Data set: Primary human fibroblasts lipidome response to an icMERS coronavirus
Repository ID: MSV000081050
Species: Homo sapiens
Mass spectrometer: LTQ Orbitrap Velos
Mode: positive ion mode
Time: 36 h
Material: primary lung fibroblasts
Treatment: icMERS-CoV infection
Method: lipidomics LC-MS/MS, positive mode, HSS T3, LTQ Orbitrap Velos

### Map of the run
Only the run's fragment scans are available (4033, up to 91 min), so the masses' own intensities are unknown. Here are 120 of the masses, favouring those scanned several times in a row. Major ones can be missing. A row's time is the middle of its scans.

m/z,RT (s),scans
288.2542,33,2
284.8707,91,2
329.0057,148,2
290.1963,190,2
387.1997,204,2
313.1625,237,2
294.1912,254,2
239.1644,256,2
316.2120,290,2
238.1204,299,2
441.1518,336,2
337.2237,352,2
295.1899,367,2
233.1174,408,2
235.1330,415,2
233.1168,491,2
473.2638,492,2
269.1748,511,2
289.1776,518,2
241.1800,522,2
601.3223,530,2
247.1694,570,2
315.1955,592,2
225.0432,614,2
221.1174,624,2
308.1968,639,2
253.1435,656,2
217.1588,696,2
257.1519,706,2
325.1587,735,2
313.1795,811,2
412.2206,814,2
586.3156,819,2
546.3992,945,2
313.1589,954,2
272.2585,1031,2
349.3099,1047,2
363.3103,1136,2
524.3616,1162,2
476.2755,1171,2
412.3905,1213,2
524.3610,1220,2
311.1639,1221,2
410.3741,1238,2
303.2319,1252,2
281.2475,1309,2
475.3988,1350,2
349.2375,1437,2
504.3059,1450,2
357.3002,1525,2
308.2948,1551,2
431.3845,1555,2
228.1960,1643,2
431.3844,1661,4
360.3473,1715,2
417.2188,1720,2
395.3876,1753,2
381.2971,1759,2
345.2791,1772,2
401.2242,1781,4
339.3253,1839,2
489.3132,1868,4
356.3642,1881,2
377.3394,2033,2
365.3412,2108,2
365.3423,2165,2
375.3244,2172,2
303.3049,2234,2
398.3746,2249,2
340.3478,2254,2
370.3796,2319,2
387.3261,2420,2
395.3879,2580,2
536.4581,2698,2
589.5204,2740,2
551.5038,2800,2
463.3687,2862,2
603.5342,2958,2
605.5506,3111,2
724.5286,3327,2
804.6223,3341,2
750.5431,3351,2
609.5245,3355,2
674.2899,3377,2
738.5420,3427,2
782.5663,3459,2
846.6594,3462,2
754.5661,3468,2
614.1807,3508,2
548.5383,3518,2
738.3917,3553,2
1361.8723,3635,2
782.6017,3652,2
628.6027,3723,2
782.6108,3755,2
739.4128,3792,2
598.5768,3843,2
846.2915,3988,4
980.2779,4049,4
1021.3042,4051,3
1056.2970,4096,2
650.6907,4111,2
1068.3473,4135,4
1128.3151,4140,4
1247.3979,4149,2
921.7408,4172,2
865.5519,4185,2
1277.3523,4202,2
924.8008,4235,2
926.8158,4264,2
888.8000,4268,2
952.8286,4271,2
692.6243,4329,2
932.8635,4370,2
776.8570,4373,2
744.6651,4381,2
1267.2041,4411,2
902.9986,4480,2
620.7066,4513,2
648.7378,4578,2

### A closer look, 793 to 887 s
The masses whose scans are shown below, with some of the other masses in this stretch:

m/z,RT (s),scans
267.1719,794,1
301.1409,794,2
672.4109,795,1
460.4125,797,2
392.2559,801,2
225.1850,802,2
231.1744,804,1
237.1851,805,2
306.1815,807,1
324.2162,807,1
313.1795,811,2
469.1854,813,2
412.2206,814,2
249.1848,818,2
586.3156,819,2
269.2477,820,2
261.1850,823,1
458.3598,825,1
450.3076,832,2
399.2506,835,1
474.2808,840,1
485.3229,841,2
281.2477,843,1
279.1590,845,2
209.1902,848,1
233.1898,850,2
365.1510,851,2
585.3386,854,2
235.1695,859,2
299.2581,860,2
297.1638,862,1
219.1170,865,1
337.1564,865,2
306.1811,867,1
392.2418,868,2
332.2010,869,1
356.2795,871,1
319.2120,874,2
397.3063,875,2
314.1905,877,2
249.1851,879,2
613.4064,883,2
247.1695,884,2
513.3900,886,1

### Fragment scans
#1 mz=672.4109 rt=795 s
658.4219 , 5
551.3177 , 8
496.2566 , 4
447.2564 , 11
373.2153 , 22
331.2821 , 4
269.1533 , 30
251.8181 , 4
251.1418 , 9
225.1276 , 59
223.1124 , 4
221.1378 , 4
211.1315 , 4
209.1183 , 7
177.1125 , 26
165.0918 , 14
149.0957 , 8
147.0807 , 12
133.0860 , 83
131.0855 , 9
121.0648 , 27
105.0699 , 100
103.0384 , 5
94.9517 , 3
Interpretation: Ion C38H58NO9+, likely [M+NH4]+ of C38H54O9; structure open. (p = 0.74).
Assigned peaks:
  103.0384 = C4H7O3+
  105.0699 = C8H9+
  121.0648 = C8H9O+
  131.0855 = C10H11+
  147.0807 = C10H11O+
  149.0957 = C10H13O+
  165.0918 = C10H13O2+
  223.1124 = C16H15O+
  225.1276 = C16H17O+
  269.1533 = C18H21O2+
Possible structures for C38H54O9 [M+NH4]+ (probability):
  15% CC(OCCOCCOCCOCCOCCOCCOCCOCCOc1ccc(C(C)c2ccccc2)cc1)c1ccccc1 (in silico)
  85% something else

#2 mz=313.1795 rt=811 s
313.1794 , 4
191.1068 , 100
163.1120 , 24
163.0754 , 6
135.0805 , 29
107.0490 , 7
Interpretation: The ion is C20H25O3+. (p = 1.00).
Assigned peaks:
  107.0490 = C7H7O+
  135.0805 = C9H11O+
  163.0754 = C10H11O2+
  163.1120 = C11H15O+
  191.1068 = C12H15O2+
  313.1794 = C20H25O3+ precursor

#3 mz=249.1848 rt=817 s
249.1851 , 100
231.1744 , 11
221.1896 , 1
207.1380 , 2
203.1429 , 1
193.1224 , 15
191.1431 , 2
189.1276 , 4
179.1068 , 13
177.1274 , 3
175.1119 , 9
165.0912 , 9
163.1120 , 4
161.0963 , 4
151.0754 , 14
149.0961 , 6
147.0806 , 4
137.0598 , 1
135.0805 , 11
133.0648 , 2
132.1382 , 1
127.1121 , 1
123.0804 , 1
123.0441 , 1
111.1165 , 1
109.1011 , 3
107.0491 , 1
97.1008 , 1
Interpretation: Ion C16H25O2+, likely [M+H]+ of C16H24O2; structure open. (p = 0.96).
Assigned peaks:
  97.1008 = C7H13+
  107.0491 = C7H7O+
  109.1011 = C8H13+
  111.1165 = C8H15+
  123.0441 = C7H7O2+
  123.0804 = C8H11O+
  127.1121 = C8H15O+
  133.0648 = C9H9O+
  135.0805 = C9H11O+
  137.0598 = C8H9O2+
  147.0806 = C10H11O+
  149.0961 = C10H13O+
  151.0754 = C9H11O2+ loss of C7H14
  161.0963 = C11H13O+ loss of C5H12O
  163.1120 = C11H15O+ loss of C5H10O
  165.0912 = C10H13O2+ loss of C6H12
  175.1119 = C12H15O+ loss of C4H10O
  177.1274 = C12H17O+ loss of C4H8O
  179.1068 = C11H15O2+ loss of C5H10
  189.1276 = C13H17O+ loss of C3H8O
  191.1431 = C13H19O+ loss of C3H6O
  193.1224 = C12H17O2+ loss of C4H8
  203.1429 = C14H19O+ loss of C2H6O
  207.1380 = C13H19O2+ loss of C3H6
  221.1896 = C15H25O+ loss of CO
  231.1744 = C16H23O+ loss of H2O
  249.1851 = C16H25O2+ precursor

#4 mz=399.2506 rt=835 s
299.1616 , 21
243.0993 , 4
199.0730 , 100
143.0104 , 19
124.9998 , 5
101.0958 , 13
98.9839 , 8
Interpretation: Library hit: Tri(butoxyethyl)phosphate; C18H39O7P; [M+H]+; CCCCOCCOP(=O)(OCCOCCCC)OCCOCCCC.
Assigned peaks:
  98.9839 = H4O4P+
  101.0958 = C6H13O+ from *CCOCCCC
  124.9998 = C2H6O4P+
  143.0104 = C2H8O5P+
  199.0730 = C6H16O5P+
  243.0993 = C8H20O6P+
  299.1616 = C12H28O6P+ from *OP(=O)(OCCOCCCC)OCCOCCCC

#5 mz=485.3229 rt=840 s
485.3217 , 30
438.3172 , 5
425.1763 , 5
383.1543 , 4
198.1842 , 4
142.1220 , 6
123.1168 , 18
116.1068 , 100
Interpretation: Ion formula probably C25H45N2O7+. (p = 0.76).
Assigned peaks:
  116.1068 = C6H14NO+
  123.1168 = C9H15+
  142.1220 = C8H16NO+
  485.3217 = C25H45N2O7+ precursor

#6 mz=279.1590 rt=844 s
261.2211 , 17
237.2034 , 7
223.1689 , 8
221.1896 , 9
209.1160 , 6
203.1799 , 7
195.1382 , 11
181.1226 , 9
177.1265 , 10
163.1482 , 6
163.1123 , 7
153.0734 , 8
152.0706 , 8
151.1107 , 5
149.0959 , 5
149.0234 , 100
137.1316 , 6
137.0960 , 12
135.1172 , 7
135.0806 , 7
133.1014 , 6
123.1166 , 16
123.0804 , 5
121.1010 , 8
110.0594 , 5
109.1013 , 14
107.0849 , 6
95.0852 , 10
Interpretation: Ion C16H23O4+, likely [M+H]+ of C16H22O4; structure open. (p = 1.00). Class: Benzene and substituted derivatives.
Assigned peaks:
  95.0852 = C7H11+
  107.0849 = C8H11+
  109.1013 = C8H13+
  121.1010 = C9H13+
  123.0804 = C8H11O+
  123.1166 = C9H15+
  133.1014 = C10H13+
  135.0806 = C9H11O+
  135.1172 = C10H15+
  137.0960 = C9H13O+
  137.1316 = C10H17+
  149.0234 = C8H5O3+
  149.0959 = C10H13O+
  151.1107 = C10H15O+
  163.1123 = C11H15O+
  163.1482 = C12H19+
  177.1265 = C12H17O+
  181.1226 = C11H17O2+ loss of C5H6O2
  195.1382 = C12H19O2+ loss of C4H4O2
  223.1689 = C14H23O2+ loss of C2O2
Possible structures for C16H22O4 [M+H]+ (probability):
  21% Dibutyl phthalate, CCCCOC(=O)c1ccccc1C(=O)OCCCC
  14% MEHP, CCCCC(CC)COC(=O)c1ccccc1C(=O)O
  11% Diisobutyl phthalate, CC(C)COC(=O)c1ccccc1C(=O)OCC(C)C
  9% Octyl hydrogen phthalate, CCCCCCCCOC(=O)c1ccccc1C(=O)O
  3% di-sec-butyl phthalate, CCC(C)OC(=O)c1ccccc1C(=O)OC(C)CC
  42% something else

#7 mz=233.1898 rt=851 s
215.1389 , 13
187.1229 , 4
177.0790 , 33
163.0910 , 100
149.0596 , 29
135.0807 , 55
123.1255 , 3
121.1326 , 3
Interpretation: The ion is C16H25O+. A better scan would help confirm this. Some main peaks are unassigned, so the spectrum may be mixed.

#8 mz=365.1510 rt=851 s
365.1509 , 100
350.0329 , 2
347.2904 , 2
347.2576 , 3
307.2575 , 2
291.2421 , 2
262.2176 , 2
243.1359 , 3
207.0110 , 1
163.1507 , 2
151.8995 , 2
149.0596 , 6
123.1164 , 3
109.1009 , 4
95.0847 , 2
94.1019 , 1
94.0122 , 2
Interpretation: Ion formula probably C24H22NaO2+. This ion alone may not settle the call.

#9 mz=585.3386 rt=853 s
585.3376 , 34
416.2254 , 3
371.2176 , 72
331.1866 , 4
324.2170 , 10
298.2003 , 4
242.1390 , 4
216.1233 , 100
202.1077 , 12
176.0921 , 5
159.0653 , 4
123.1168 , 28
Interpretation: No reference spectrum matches. Tentative formulas, best first: C29H49N2O10+ 0.70. Assuming C29H49N2O10+: peaks explained: 371.2176 C18H31N2O6+, 331.1866 C15H27N2O6+, 324.2170 C18H30NO4+, 298.2003 C16H28NO4+, 242.1390 C12H20NO4+, 216.1233 C10H18NO4+, 202.1077 C9H16NO4+, 176.0921 C7H14NO4+, 159.0653 C7H11O4+, 123.1168 C9H15+.

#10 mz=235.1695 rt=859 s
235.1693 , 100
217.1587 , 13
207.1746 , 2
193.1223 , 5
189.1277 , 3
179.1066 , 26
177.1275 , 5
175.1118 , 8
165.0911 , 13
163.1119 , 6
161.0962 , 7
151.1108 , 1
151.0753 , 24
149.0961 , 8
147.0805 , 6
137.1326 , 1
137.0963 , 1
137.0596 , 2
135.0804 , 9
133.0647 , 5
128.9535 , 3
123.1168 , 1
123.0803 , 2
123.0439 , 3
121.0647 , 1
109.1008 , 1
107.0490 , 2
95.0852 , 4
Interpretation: Ion C15H23O2+, likely [M+H]+ of C15H22O2; structure open. (p = 0.97). Class: Organooxygen compounds.
Assigned peaks:
  95.0852 = C7H11+
  107.0490 = C7H7O+
  109.1008 = C8H13+
  121.0647 = C8H9O+
  123.0439 = C7H7O2+
  123.0803 = C8H11O+
  133.0647 = C9H9O+
  135.0804 = C9H11O+
  137.0596 = C8H9O2+ loss of C7H14
  137.0963 = C9H13O+ loss of C6H10O
  147.0805 = C10H11O+ loss of C5H12O
  149.0961 = C10H13O+ loss of C5H10O
  151.0753 = C9H11O2+ loss of C6H12
  161.0962 = C11H13O+ loss of C4H10O
  163.1119 = C11H15O+ loss of C4H8O
  165.0911 = C10H13O2+ loss of C5H10
  175.1118 = C12H15O+ loss of C3H8O
  177.1275 = C12H17O+ loss of C3H6O
  179.1066 = C11H15O2+ loss of C4H8
  189.1277 = C13H17O+ loss of C2H6O
  193.1223 = C12H17O2+ loss of C3H6
  207.1746 = C14H23O+ loss of CO
  217.1587 = C15H21O+ loss of H2O
  235.1693 = C15H23O2+ precursor

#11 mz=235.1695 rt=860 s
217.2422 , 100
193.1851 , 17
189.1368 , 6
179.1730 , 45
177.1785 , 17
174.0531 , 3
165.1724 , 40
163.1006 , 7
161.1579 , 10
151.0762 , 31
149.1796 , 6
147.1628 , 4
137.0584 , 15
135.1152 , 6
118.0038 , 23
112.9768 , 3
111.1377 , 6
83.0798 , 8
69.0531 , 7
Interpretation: The ion is C15H23O2+. A better scan would help confirm this. Some main peaks are unassigned, so the spectrum may be mixed.

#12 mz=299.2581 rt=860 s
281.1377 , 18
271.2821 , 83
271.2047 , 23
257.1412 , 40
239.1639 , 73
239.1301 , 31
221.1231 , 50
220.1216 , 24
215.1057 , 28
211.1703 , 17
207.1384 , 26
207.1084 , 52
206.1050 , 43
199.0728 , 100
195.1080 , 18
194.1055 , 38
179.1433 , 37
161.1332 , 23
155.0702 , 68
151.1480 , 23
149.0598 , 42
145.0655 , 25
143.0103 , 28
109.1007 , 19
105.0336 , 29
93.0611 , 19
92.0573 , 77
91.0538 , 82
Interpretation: Ion formula probably C18H35O3+.

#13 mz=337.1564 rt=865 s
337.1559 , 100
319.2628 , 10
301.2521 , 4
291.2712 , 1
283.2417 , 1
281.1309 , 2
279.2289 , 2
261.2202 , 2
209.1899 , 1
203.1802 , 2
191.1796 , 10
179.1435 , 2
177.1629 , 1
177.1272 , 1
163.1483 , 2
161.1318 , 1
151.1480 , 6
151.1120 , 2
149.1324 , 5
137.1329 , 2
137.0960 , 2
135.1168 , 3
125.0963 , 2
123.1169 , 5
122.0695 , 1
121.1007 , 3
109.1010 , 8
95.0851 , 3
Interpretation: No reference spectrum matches. No confident formula. Fragments with one fitting formula: 163.1483 C12H19+, 161.1318 C12H17+, 151.1480 C11H19+, 151.1120 C10H15O+, 149.1324 C11H17+, 137.1329 C10H17+, 137.0960 C9H13O+, 135.1168 C10H15+, 125.0963 C8H13O+, 123.1169 C9H15+, 121.1007 C9H13+, 109.1010 C8H13+, 95.0851 C7H11+.

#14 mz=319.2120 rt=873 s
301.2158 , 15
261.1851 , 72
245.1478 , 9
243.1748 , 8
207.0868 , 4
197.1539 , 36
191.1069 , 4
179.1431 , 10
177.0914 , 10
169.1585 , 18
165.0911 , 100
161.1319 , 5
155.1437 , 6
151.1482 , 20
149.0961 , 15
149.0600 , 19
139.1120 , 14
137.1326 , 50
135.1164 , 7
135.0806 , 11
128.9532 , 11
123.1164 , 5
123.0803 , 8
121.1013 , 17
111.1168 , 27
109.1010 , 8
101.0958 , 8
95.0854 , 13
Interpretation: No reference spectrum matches. No confident formula. Fragments with one fitting formula: 169.1585 C11H21O+, 161.1319 C12H17+, 151.1482 C11H19+, 139.1120 C9H15O+, 137.1326 C10H17+, 111.1168 C8H15+, 109.1010 C8H13+, 101.0958 C6H13O+, 95.0854 C7H11+.

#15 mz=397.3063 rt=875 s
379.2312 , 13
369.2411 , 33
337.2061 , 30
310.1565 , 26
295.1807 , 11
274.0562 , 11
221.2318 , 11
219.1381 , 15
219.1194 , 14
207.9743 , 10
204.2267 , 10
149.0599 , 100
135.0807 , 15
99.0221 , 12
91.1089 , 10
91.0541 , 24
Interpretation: Ion formula probably C22H41N2O4+. A better scan would help confirm this.

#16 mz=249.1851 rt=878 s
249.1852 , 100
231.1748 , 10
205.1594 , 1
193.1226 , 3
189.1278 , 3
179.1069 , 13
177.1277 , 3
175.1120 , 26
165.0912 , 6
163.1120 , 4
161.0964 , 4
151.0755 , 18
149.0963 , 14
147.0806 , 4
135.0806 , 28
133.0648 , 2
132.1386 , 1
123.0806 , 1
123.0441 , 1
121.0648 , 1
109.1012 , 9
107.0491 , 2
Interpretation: Ion C16H25O2+, likely [M+H]+ of C16H24O2; structure open. (p = 0.97).
Assigned peaks:
  107.0491 = C7H7O+
  109.1012 = C8H13+
  123.0806 = C8H11O+
  133.0648 = C9H9O+
  135.0806 = C9H11O+
  147.0806 = C10H11O+
  149.0963 = C10H13O+
  151.0755 = C9H11O2+ loss of C7H14
  161.0964 = C11H13O+ loss of C5H12O
  163.1120 = C11H15O+ loss of C5H10O
  165.0912 = C10H13O2+ loss of C6H12
  175.1120 = C12H15O+ loss of C4H10O
  177.1277 = C12H17O+ loss of C4H8O
  179.1069 = C11H15O2+ loss of C5H10
  189.1278 = C13H17O+ loss of C3H8O
  193.1226 = C12H17O2+ loss of C4H8
  205.1594 = C14H21O+ loss of C2H4O
  231.1748 = C16H23O+ loss of H2O
  249.1852 = C16H25O2+ precursor

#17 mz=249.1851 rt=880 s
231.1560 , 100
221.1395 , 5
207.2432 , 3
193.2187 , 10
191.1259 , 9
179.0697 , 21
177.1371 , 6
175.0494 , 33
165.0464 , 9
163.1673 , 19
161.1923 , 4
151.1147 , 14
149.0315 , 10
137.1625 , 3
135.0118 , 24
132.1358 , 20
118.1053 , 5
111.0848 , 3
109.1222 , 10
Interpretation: The ion is C16H25O2+. A better scan would help confirm this. Some main peaks are unassigned, so the spectrum may be mixed.

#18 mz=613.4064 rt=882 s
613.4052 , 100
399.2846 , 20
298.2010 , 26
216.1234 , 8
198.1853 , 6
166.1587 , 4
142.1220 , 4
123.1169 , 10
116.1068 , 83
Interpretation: Ion C32H57N2O9+, likely [M+H]+ of C32H56N2O9; structure open. (p = 0.75).
Assigned peaks:
  116.1068 = C6H14NO+
  123.1169 = C9H15+
  142.1220 = C8H16NO+
  166.1587 = C11H20N+
  198.1853 = C12H24NO+
  216.1234 = C10H18NO4+
  298.2010 = C16H28NO4+
  399.2846 = C21H39N2O5+
  613.4052 = C32H57N2O9+ precursor

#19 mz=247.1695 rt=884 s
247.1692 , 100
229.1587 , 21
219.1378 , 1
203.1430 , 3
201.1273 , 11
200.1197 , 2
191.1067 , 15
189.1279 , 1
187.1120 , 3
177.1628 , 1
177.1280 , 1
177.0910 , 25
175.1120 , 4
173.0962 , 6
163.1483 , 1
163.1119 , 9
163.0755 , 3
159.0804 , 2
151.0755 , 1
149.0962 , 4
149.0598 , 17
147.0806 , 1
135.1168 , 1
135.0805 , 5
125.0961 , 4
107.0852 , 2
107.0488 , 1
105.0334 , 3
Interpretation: The ion is C16H23O2+. (p = 1.00).
Assigned peaks:
  105.0334 = C7H5O+
  107.0852 = C8H11+
  125.0961 = C8H13O+
  135.0805 = C9H11O+
  135.1168 = C10H15+
  147.0806 = C10H11O+
  149.0598 = C9H9O2+ loss of C7H14
  149.0962 = C10H13O+ loss of C6H10O
  151.0755 = C9H11O2+ loss of C7H12
  159.0804 = C11H11O+ loss of C5H12O
  163.0755 = C10H11O2+ loss of C6H12
  163.1119 = C11H15O+ loss of C5H8O
  163.1483 = C12H19+ loss of C4H4O2
  173.0962 = C12H13O+ loss of C4H10O
  175.1120 = C12H15O+ loss of C4H8O
  177.0910 = C11H13O2+ loss of C5H10
  177.1628 = C13H21+ loss of C3H2O2
  187.1120 = C13H15O+ loss of C3H8O
  191.1067 = C12H15O2+ loss of C4H8
  201.1273 = C14H17O+ loss of C2H6O
  203.1430 = C14H19O+ loss of C2H4O
  219.1378 = C14H19O2+ loss of C2H4
  229.1587 = C16H21O+ loss of H2O
  247.1692 = C16H23O2+ precursor

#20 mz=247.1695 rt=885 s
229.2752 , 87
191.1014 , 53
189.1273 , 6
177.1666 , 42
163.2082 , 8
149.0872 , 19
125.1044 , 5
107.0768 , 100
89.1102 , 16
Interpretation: The ion is C16H23O2+. A better scan would help confirm this. Some main peaks are unassigned, so the spectrum may be mixed.

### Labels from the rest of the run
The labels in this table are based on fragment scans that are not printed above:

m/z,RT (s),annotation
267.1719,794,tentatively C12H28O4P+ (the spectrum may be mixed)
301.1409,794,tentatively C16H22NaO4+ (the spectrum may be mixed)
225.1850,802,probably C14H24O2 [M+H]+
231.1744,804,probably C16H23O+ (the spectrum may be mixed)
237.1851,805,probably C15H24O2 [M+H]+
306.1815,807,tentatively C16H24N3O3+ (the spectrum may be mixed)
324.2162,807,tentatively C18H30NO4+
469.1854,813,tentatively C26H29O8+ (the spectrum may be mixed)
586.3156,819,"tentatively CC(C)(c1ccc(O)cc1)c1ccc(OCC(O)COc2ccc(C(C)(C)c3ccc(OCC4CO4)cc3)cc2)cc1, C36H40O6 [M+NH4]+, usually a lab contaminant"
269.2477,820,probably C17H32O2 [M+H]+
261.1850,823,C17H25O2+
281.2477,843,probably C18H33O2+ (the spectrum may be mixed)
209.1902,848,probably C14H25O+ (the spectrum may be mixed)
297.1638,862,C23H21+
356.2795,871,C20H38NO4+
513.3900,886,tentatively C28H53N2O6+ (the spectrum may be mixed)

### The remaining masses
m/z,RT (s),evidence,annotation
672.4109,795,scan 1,probably C38H54O9 [M+NH4]+
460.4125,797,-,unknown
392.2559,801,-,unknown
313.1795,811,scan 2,C20H25O3+
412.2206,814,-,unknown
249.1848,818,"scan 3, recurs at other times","probably C16H24O2 [M+H]+ (perhaps background, or a peak's tail)"
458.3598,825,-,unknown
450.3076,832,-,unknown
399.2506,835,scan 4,"putatively Tri(butoxyethyl)phosphate, C18H39O7P [M+H]+, usually a lab contaminant"
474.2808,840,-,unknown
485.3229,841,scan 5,tentatively C25H45N2O7+
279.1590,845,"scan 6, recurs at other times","probably C16H22O4 [M+H]+ (perhaps background, or a peak's tail)"
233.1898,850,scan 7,probably C16H25O+ (the spectrum may be mixed)
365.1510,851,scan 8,tentatively C24H22NaO2+
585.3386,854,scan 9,unknown
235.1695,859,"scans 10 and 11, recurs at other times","probably C15H22O2 [M+H]+ (perhaps background, or a peak's tail)"
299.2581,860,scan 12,tentatively C18H35O3+
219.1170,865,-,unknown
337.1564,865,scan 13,unknown
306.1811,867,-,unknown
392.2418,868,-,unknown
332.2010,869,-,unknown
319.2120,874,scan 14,unknown
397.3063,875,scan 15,tentatively C22H41N2O4+
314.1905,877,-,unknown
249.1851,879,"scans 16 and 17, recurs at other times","probably C16H24O2 [M+H]+ (perhaps background, or a peak's tail)"
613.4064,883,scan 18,probably C32H56N2O9 [M+H]+
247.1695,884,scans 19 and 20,C16H23O2+